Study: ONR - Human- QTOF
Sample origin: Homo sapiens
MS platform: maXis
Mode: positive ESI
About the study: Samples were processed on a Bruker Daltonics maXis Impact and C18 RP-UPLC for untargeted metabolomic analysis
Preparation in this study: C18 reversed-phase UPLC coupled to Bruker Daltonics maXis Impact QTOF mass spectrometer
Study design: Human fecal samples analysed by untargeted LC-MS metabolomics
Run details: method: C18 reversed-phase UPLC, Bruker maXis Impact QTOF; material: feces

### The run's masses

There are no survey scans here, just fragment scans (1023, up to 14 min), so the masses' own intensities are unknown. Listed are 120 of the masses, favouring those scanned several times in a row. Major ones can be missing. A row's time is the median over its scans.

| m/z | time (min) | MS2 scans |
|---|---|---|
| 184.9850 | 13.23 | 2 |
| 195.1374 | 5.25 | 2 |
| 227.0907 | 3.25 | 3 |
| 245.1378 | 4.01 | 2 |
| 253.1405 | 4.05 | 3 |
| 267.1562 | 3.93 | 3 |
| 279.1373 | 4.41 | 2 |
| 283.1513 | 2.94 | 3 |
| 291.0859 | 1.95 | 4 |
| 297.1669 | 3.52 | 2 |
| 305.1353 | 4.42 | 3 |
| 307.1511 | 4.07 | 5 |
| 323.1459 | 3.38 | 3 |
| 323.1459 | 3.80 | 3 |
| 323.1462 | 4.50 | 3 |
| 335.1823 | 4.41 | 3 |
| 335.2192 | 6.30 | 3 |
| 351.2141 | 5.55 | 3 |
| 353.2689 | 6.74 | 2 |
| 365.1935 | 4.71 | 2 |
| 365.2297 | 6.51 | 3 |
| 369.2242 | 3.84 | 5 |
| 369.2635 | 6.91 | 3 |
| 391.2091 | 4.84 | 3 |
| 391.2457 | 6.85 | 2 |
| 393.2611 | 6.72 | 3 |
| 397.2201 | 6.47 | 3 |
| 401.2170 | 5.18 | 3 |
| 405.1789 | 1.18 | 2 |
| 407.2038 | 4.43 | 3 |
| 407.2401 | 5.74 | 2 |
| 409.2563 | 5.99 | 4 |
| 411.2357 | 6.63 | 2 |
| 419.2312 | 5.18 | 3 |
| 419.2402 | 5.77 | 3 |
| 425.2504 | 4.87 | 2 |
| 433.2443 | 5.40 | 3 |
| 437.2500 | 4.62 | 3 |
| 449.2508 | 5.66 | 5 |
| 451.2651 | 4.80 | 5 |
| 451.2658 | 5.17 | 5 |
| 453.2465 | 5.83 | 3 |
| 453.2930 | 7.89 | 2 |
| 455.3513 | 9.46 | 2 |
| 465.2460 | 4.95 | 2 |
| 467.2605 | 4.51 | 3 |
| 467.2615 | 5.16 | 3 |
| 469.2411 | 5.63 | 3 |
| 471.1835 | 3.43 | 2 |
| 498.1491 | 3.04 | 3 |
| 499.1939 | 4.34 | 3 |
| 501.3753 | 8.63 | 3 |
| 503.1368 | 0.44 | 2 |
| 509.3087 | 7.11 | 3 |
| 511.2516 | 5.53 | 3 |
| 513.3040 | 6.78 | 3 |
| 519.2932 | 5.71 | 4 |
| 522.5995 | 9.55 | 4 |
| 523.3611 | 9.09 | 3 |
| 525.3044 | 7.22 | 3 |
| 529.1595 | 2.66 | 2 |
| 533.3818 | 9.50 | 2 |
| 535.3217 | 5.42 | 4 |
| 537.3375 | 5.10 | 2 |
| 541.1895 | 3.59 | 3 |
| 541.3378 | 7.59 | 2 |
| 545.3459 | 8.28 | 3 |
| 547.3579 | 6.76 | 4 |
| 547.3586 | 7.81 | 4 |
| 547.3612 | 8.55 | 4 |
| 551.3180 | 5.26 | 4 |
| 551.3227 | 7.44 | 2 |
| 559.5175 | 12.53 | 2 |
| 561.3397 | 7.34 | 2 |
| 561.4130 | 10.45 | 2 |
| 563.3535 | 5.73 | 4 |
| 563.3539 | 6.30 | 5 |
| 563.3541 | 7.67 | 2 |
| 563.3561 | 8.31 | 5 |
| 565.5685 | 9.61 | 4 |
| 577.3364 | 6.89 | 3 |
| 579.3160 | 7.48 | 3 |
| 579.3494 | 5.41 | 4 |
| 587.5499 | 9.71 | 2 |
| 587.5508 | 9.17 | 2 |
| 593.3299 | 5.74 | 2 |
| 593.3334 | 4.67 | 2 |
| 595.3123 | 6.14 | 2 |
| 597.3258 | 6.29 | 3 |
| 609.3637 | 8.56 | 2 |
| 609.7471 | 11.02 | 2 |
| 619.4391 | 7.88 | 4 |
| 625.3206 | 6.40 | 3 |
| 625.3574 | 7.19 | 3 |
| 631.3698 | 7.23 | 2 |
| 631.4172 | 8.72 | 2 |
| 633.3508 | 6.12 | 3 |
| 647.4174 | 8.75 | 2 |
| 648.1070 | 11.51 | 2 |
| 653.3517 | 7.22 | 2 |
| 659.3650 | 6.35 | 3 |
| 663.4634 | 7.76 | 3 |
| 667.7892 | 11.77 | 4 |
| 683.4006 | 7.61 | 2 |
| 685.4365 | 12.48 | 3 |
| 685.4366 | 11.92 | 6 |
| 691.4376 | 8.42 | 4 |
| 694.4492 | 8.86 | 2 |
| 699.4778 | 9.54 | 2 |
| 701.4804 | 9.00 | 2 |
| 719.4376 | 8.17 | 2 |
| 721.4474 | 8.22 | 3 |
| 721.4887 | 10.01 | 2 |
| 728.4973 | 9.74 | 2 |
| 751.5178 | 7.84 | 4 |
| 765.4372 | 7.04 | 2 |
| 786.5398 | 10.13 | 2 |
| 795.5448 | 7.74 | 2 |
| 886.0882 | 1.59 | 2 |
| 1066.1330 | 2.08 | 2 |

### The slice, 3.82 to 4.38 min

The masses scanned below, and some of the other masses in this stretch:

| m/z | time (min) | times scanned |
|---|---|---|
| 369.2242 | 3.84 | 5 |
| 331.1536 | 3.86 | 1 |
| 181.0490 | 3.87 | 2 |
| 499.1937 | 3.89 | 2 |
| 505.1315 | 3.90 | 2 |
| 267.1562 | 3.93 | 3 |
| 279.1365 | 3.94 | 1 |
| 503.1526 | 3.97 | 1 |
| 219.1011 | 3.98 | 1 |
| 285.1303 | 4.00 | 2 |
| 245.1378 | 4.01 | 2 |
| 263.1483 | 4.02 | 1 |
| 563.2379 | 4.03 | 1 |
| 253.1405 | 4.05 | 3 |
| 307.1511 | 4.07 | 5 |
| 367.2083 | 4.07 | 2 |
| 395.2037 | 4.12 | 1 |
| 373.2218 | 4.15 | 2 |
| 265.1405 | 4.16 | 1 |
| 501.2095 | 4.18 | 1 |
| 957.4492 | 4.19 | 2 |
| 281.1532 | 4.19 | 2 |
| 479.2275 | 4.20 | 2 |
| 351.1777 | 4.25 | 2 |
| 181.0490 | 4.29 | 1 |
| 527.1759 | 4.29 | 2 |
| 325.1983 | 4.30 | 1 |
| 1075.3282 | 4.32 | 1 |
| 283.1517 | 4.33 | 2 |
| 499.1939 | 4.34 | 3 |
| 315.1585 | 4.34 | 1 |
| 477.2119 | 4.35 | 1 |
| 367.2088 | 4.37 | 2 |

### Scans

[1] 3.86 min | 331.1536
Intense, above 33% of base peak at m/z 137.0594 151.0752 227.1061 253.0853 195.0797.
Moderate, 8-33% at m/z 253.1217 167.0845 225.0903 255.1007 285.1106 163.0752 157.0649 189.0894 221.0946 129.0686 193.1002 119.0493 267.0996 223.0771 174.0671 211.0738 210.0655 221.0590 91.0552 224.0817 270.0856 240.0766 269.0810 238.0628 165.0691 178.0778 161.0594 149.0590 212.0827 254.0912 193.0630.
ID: The ion is C19H23O5+.
Peaks:
119.0493 C8H7O+
129.0686 C10H9+
137.0594 C8H9O2+ (loss of C11H14O3)
149.0590 C9H9O2+ (loss of C10H14O3)
151.0752 C9H11O2+ (loss of C10H12O3)
157.0649 C11H9O+ (loss of C8H14O4)
161.0594 C10H9O2+ (loss of C9H14O3)
163.0752 C10H11O2+ (loss of C9H12O3)
165.0691 C13H9+ (loss of C6H14O5)
167.0845 C13H11+ (loss of C6H12O5)
174.0671 C11H10O2+•
178.0778 C14H10+•
193.1002 C15H13+ (loss of C4H10O5)
195.0797 C14H11O+ (loss of C5H12O4)
212.0827 C14H12O2+•
225.0903 C15H13O2+ (loss of C4H10O3)
227.1061 C15H15O2+ (loss of C4H8O3)
240.0766 C15H12O3+•
253.0853 C16H13O3+
253.1217 C17H17O2+ (loss of C2H6O3)
255.1007 C16H15O3+ (loss of C3H8O2)
269.0810 C16H13O4+
285.1106 C17H17O4+ (loss of C2H6O)

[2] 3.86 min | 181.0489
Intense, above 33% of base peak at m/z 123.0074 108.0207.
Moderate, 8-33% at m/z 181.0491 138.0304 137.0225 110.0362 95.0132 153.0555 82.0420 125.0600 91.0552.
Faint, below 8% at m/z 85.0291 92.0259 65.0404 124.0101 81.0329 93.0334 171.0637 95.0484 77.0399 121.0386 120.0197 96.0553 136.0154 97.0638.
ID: The ion is C9H9O4+. Class: Benzene and substituted derivatives. May be an in-source fragment.
Peaks:
81.0329 C5H5O+ (loss of C4H4O3)
85.0291 C4H5O2+ (loss of C5H4O2)
93.0334 C6H5O+ (loss of C3H4O3)
95.0132 C5H3O2+ (loss of C4H6O2)
95.0484 C6H7O+ (loss of C3H2O3)
108.0207 C6H4O2+•
110.0362 C6H6O2+•
125.0600 C7H9O2+ (loss of C2O2)
137.0225 C7H5O3+ (loss of C2H4O)
138.0304 C7H6O3+•
181.0491 precursor

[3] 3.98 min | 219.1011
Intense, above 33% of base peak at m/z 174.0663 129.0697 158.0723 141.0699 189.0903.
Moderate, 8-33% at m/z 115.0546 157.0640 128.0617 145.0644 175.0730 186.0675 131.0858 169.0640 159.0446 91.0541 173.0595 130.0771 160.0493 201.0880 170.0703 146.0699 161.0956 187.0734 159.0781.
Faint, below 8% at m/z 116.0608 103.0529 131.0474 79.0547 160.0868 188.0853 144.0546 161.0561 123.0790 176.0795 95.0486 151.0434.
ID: The ion is C13H15O3+.
Peaks:
79.0547 C6H7+ (loss of C7H8O3)
91.0541 C7H7+ (loss of C6H8O3)
95.0486 C6H7O+ (loss of C7H8O2)
115.0546 C9H7+ (loss of C4H8O3)
128.0617 C10H8+•
129.0697 C10H9+ (loss of C3H6O3)
130.0771 C10H10+•
131.0858 C10H11+ (loss of C3H4O3)
141.0699 C11H9+ (loss of C2H6O3)
145.0644 C10H9O+ (loss of C3H6O2)
157.0640 C11H9O+ (loss of C2H6O2)
158.0723 C11H10O+•
159.0446 C10H7O2+ (loss of C3H8O)
161.0956 C11H13O+ (loss of C2H2O2)
169.0640 C12H9O+
173.0595 C11H9O2+ (loss of C2H6O)
174.0663 C11H10O2+•
186.0675 C12H10O2+•
189.0903 C12H13O2+ (loss of CH2O)

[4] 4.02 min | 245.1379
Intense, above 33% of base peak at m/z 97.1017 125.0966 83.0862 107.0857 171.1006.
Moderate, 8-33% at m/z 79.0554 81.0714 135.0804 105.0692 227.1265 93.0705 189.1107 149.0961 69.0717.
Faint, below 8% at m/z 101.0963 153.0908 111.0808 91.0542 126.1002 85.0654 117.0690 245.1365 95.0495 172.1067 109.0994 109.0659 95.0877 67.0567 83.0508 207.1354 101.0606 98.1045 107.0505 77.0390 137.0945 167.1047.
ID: The ion is C12H21O5+.
Peaks:
83.0862 C6H11+ (loss of C6H10O5)
85.0654 C5H9O+ (loss of C7H12O4)
91.0542 C7H7+
93.0705 C7H9+ (loss of C5H12O5)
95.0495 C6H7O+ (loss of C6H14O4)
97.1017 C7H13+ (loss of C5H8O5)
101.0963 C6H13O+ (loss of C6H8O4)
105.0692 C8H9+
107.0857 C8H11+ (loss of C4H10O5)
111.0808 C7H11O+ (loss of C5H10O4)
117.0690 C9H9+
125.0966 C8H13O+ (loss of C4H8O4)
135.0804 C9H11O+
149.0961 C10H13O+
153.0908 C9H13O2+ (loss of C3H8O3)
171.1006 C9H15O3+ (loss of C3H6O2)
227.1265 C12H19O4+ (loss of H2O)
245.1365 precursor

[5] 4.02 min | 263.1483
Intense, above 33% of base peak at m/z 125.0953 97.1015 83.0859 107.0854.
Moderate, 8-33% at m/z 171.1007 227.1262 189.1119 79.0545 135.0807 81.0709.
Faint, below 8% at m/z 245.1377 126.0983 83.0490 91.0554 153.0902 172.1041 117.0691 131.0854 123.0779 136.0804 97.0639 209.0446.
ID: Level 3: C12H22O6 | [M+H]+ | MG 9:1;O2 or isomer. Only the carbons, unsaturation and extra oxygens of the chain are known. Belongs to monoacylglycerol.
Peaks:
79.0545 C6H7+
83.0490 C5H7O+ (loss of C7H16O5)
83.0859 C6H11+ (loss of C6H12O6)
97.1015 C7H13+ (loss of C5H10O6)
107.0854 C8H11+
117.0691 C9H9+
125.0953 C8H13O+ (loss of C4H10O5)
135.0807 C9H11O+
153.0902 C9H13O2+
171.1007 C9H15O3+ (loss of C3H8O3)
189.1119 C9H17O4+ (loss of C3H6O2)
245.1377 C12H21O5+ (loss of H2O)

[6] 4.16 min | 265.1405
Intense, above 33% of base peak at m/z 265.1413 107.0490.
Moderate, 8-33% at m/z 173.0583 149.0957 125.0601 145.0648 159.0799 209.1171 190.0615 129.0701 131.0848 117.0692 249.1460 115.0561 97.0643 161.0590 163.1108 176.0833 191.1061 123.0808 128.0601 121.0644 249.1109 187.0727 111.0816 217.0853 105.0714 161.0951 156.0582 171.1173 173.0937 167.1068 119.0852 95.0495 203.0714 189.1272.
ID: C13H22NaO4+; most likely C13H22O4 as [M+Na]+. No structure assigned. A better scan would help confirm this.
Peaks:
95.0495 C6H7O+ (loss of C7H15NaO3)
97.0643 C6H9O+ (loss of C7H13NaO3)
107.0490 C7H7O+
117.0692 C9H9+
119.0852 C9H11+
121.0644 C8H9O+
123.0808 C8H11O+ (loss of C5H11NaO3)
125.0601 C7H9O2+ (loss of C6H13NaO2)
129.0701 C10H9+
131.0848 C10H11+
145.0648 C10H9O+
149.0957 C10H13O+
159.0799 C11H11O+
161.0951 C11H13O+
163.1108 C11H15O+
167.1068 C10H15O2+ (loss of C3H7NaO2)
171.1173 C13H15+
173.0937 C10H14NaO+ (loss of C3H8O3)
189.1272 C13H17O+
191.1061 C12H15O2+
209.1171 C12H17O3+
265.1413 precursor

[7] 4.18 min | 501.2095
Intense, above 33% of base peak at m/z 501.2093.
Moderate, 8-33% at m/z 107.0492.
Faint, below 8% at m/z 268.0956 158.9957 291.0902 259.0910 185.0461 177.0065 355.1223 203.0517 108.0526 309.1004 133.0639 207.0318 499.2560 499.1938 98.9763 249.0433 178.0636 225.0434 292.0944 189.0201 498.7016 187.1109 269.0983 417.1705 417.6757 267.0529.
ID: Tentatively OCC1OC(OC(CCc2ccc(O)cc2)CC(O)CCc2ccc(O)cc2)C(O)C(O)C1O or a related isomer (C25H34O9, [M+Na]+).

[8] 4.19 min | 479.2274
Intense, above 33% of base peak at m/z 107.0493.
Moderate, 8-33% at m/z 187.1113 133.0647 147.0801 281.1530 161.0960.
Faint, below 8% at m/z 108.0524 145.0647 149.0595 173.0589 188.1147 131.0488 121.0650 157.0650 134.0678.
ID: Elutes with scan 7, and the two masses fit one molecule, C25H34O9, as [M+Na]+ there and [M+H]+ here. Tentatively OCC1OC(OC(CCc2ccc(O)cc2)CC(O)CCc2ccc(O)cc2)C(O)C(O)C1O or a related isomer (C25H34O9, [M+H]+).
Peaks:
107.0493 C7H7O+
133.0647 C9H9O+
145.0647 C10H9O+
147.0801 C10H11O+
149.0595 C9H9O2+
161.0960 C11H13O+
173.0589 C11H9O2+
187.1113 C13H15O+
281.1530 C19H21O2+ (loss of C6H14O7)

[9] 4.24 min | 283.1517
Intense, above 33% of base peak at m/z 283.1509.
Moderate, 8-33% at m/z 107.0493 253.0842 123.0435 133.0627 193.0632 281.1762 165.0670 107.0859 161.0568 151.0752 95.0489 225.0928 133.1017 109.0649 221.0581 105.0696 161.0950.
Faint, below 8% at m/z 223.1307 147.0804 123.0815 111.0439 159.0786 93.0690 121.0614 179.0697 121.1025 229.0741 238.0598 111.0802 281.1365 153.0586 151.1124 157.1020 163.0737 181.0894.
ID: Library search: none. No confident formula. Precursor loses C2H4O2 to 223.1307. Small ions: 133.1017 C10H13+, 111.0802 C7H11O+, 107.0859 C8H11+, 105.0696 C8H9+, 93.0690 C7H9+.

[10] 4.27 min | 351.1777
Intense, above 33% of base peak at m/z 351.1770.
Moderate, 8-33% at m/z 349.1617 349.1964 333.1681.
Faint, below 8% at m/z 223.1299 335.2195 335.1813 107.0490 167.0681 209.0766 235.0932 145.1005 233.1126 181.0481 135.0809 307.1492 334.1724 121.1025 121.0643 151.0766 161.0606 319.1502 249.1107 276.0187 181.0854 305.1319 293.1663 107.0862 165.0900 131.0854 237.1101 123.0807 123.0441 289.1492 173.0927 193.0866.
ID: Best ion formula, uncertain: C17H28NaO6+.

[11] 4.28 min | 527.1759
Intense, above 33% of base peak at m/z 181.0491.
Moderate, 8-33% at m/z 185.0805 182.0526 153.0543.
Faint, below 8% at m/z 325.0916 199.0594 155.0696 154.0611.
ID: Tentatively COc1cc(C(=O)OCC2OC(Oc3cc(OC)c(OC)c(OC)c3)C(O)C(O)C2O)cc(OC)c1O or a related isomer (C24H30O13, [M+H]+). Class: Tannins.
Peaks:
153.0543 C8H9O3+
155.0696 C8H11O3+
181.0491 C9H9O4+
185.0805 C9H13O4+
199.0594 C9H11O5+
325.0916 C15H17O8+
Ranked candidates for C24H30O13 [M+H]+:
12% COc1cc(C(=O)OCC2OC(Oc3cc(OC)c(OC)c(OC)c3)C(O)C(O)C2O)cc(OC)c1O
4% COc1cc(OC)c(OC2OC(COC(=O)c3cc(OC)c(O)c(OC)c3)C(O)C(O)C2O)c(OC)c1 (in silico)
84% something else

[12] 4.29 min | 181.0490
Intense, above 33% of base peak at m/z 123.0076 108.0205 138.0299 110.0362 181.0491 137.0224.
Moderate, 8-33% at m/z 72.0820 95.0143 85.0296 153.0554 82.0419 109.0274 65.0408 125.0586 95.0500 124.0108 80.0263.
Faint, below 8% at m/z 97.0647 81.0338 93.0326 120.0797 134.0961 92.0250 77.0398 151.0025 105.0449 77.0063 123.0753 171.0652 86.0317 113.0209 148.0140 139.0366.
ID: Best ion formula, uncertain: C9H9O4+. May be an in-source fragment.
Peaks:
81.0338 C5H5O+ (loss of C4H4O3)
93.0326 C6H5O+ (loss of C3H4O3)
97.0647 C6H9O+ (loss of C3O3)
108.0205 C6H4O2+•
109.0274 C6H5O2+ (loss of C3H4O2)
110.0362 C6H6O2+•
125.0586 C7H9O2+ (loss of C2O2)
137.0224 C7H5O3+ (loss of C2H4O)
138.0299 C7H6O3+•
181.0491 precursor

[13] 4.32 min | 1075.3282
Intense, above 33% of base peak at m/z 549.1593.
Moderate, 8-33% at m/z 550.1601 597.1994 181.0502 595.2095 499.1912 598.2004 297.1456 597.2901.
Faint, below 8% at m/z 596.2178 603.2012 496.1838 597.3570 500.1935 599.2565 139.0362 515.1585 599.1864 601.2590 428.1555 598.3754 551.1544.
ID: Appears at about the same time as scan 11, and together they fit one molecule, C24H30O13, as [M+H]+ there and [2M+Na]+ here. So this ion is probably C48H60NaO26+.

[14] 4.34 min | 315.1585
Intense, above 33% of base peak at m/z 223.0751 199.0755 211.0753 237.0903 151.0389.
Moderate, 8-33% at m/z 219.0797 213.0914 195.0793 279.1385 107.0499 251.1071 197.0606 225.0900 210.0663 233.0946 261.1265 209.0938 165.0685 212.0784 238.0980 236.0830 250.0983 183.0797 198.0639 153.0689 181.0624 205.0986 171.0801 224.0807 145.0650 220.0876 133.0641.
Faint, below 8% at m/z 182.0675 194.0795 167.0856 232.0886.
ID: C19H23O4+; most likely C19H22O4 as [M+H]+. No structure assigned.
Peaks:
107.0499 C7H7O+
133.0641 C9H9O+ (loss of C10H14O3)
145.0650 C10H9O+ (loss of C9H14O3)
151.0389 C8H7O3+ (loss of C11H16O)
153.0689 C12H9+ (loss of C7H14O4)
167.0856 C13H11+ (loss of C6H12O4)
171.0801 C12H11O+ (loss of C7H12O3)
183.0797 C13H11O+ (loss of C6H12O3)
195.0793 C14H11O+ (loss of C5H12O3)
199.0755 C13H11O2+ (loss of C6H12O2)
210.0663 C14H10O2+•
211.0753 C14H11O2+ (loss of C5H12O2)
213.0914 C14H13O2+ (loss of C5H10O2)
219.0797 C16H11O+
225.0900 C15H13O2+ (loss of C4H10O2)
233.0946 C17H13O+
236.0830 C16H12O2+•
237.0903 C16H13O2+
238.0980 C16H14O2+•
250.0983 C17H14O2+•
251.1071 C17H15O2+
261.1265 C19H17O+ (loss of 3 H2O)
279.1385 C19H19O2+ (loss of 2 H2O)
Ranked candidates for C19H22O4 [M+H]+:
35% Oc1ccc2cc1-c1cc(ccc1O)CCC(O)CC(O)CC2
65% something else

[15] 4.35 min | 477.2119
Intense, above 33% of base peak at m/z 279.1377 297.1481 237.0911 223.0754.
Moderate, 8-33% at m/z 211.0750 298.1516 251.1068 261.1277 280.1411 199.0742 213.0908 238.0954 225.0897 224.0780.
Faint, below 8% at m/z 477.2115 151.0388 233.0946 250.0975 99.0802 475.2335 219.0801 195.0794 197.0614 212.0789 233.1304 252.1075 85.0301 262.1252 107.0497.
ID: C25H33O9+; most likely C25H32O9 as [M+H]+. No structure assigned.
Peaks:
99.0802 C6H11O+
151.0388 C8H7O3+
195.0794 C14H11O+
199.0742 C13H11O2+
211.0750 C14H11O2+
213.0908 C14H13O2+
219.0801 C16H11O+
223.0754 C15H11O2+
225.0897 C15H13O2+
233.0946 C17H13O+
237.0911 C16H13O2+
251.1068 C17H15O2+
261.1277 C19H17O+
279.1377 C19H19O2+ (loss of C6H14O7)
297.1481 C19H21O3+ (loss of C6H12O6)
477.2115 precursor

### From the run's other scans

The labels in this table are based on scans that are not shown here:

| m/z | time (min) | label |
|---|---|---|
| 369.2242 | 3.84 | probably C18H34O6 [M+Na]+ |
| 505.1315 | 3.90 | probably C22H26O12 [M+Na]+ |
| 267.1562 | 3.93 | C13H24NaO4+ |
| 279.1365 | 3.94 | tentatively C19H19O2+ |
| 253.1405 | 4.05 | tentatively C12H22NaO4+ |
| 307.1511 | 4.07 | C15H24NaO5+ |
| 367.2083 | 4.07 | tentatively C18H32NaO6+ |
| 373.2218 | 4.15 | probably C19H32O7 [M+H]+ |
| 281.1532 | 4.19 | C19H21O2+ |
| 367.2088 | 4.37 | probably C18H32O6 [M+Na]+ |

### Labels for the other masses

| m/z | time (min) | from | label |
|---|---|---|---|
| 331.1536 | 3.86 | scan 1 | C19H23O5+ |
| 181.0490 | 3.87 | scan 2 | C9H9O4+ |
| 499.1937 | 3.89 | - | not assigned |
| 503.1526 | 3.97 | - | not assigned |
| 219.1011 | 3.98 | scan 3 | C13H15O3+ |
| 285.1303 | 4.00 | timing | probably [M+Na]+ of the molecule that gives 263.1483 (tentatively MG 9:1;O2 or an isomer) |
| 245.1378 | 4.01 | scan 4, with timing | probably [M+H-H2O]+ of the molecule that gives 263.1483 (tentatively MG 9:1;O2 or an isomer) |
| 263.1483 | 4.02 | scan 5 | tentatively MG 9:1;O2 or an isomer, C12H22O6 [M+H]+ |
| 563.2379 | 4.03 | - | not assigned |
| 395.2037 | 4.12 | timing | probably [M+Na]+ of the molecule that gives 373.2218 (C19H32O7) |
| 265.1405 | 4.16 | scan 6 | probably C13H22O4 [M+Na]+ |
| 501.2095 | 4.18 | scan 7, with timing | probably [M+Na]+ of the molecule that gives 479.2275 (C25H34O9) |
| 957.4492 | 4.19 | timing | probably [2M+H]+ of the molecule that gives 479.2275 (C25H34O9) |
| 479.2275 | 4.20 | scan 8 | tentatively OCC1OC(OC(CCc2ccc(O)cc2)CC(O)CCc2ccc(O)cc2)C(O)C(O)C1O or an isomer, C25H34O9 [M+H]+ |
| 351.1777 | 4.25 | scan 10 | tentatively C17H28NaO6+ |
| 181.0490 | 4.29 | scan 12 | tentatively C9H9O4+ |
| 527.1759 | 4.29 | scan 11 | tentatively COc1cc(C(=O)OCC2OC(Oc3cc(OC)c(OC)c(OC)c3)C(O)C(O)C2O)cc(OC)c1O or an isomer, C24H30O13 [M+H]+ |
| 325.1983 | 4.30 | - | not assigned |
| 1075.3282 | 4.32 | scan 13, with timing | probably [2M+Na]+ of the molecule that gives 527.1759 (C24H30O13) |
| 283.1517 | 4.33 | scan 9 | not assigned |
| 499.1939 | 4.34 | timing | probably [M+Na]+ of the molecule that gives 477.2119 (C25H32O9) |
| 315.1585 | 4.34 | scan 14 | probably C19H22O4 [M+H]+ |
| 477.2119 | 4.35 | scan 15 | probably C25H32O9 [M+H]+ |

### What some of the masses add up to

- At 4.02 min, 3 masses probably come from one molecule, tentatively MG 9:1;O2 or an isomer (C12H22O6): 263.1483 [M+H]+, 285.1303 [M+Na]+ and 245.1378 [M+H-H2O]+.
- At 4.15 min, 2 masses probably come from one molecule, C19H32O7: 373.2218 [M+H]+ and 395.2037 [M+Na]+.
- At 4.20 min, 3 masses probably come from one molecule, tentatively OCC1OC(OC(CCc2ccc(O)cc2)CC(O)CCc2ccc(O)cc2)C(O)C(O)C1O or an isomer (C25H34O9): 479.2275 [M+H]+, 501.2095 [M+Na]+ and 957.4492 [2M+H]+.
- At 4.29 min, 2 masses probably come from one molecule, tentatively COc1cc(C(=O)OCC2OC(Oc3cc(OC)c(OC)c(OC)c3)C(O)C(O)C2O)cc(OC)c1O or an isomer (C24H30O13): 527.1759 [M+H]+ and 1075.3282 [2M+Na]+.
- At 4.35 min, 2 masses probably come from one molecule, C25H32O9: 477.2119 [M+H]+ and 499.1939 [M+Na]+.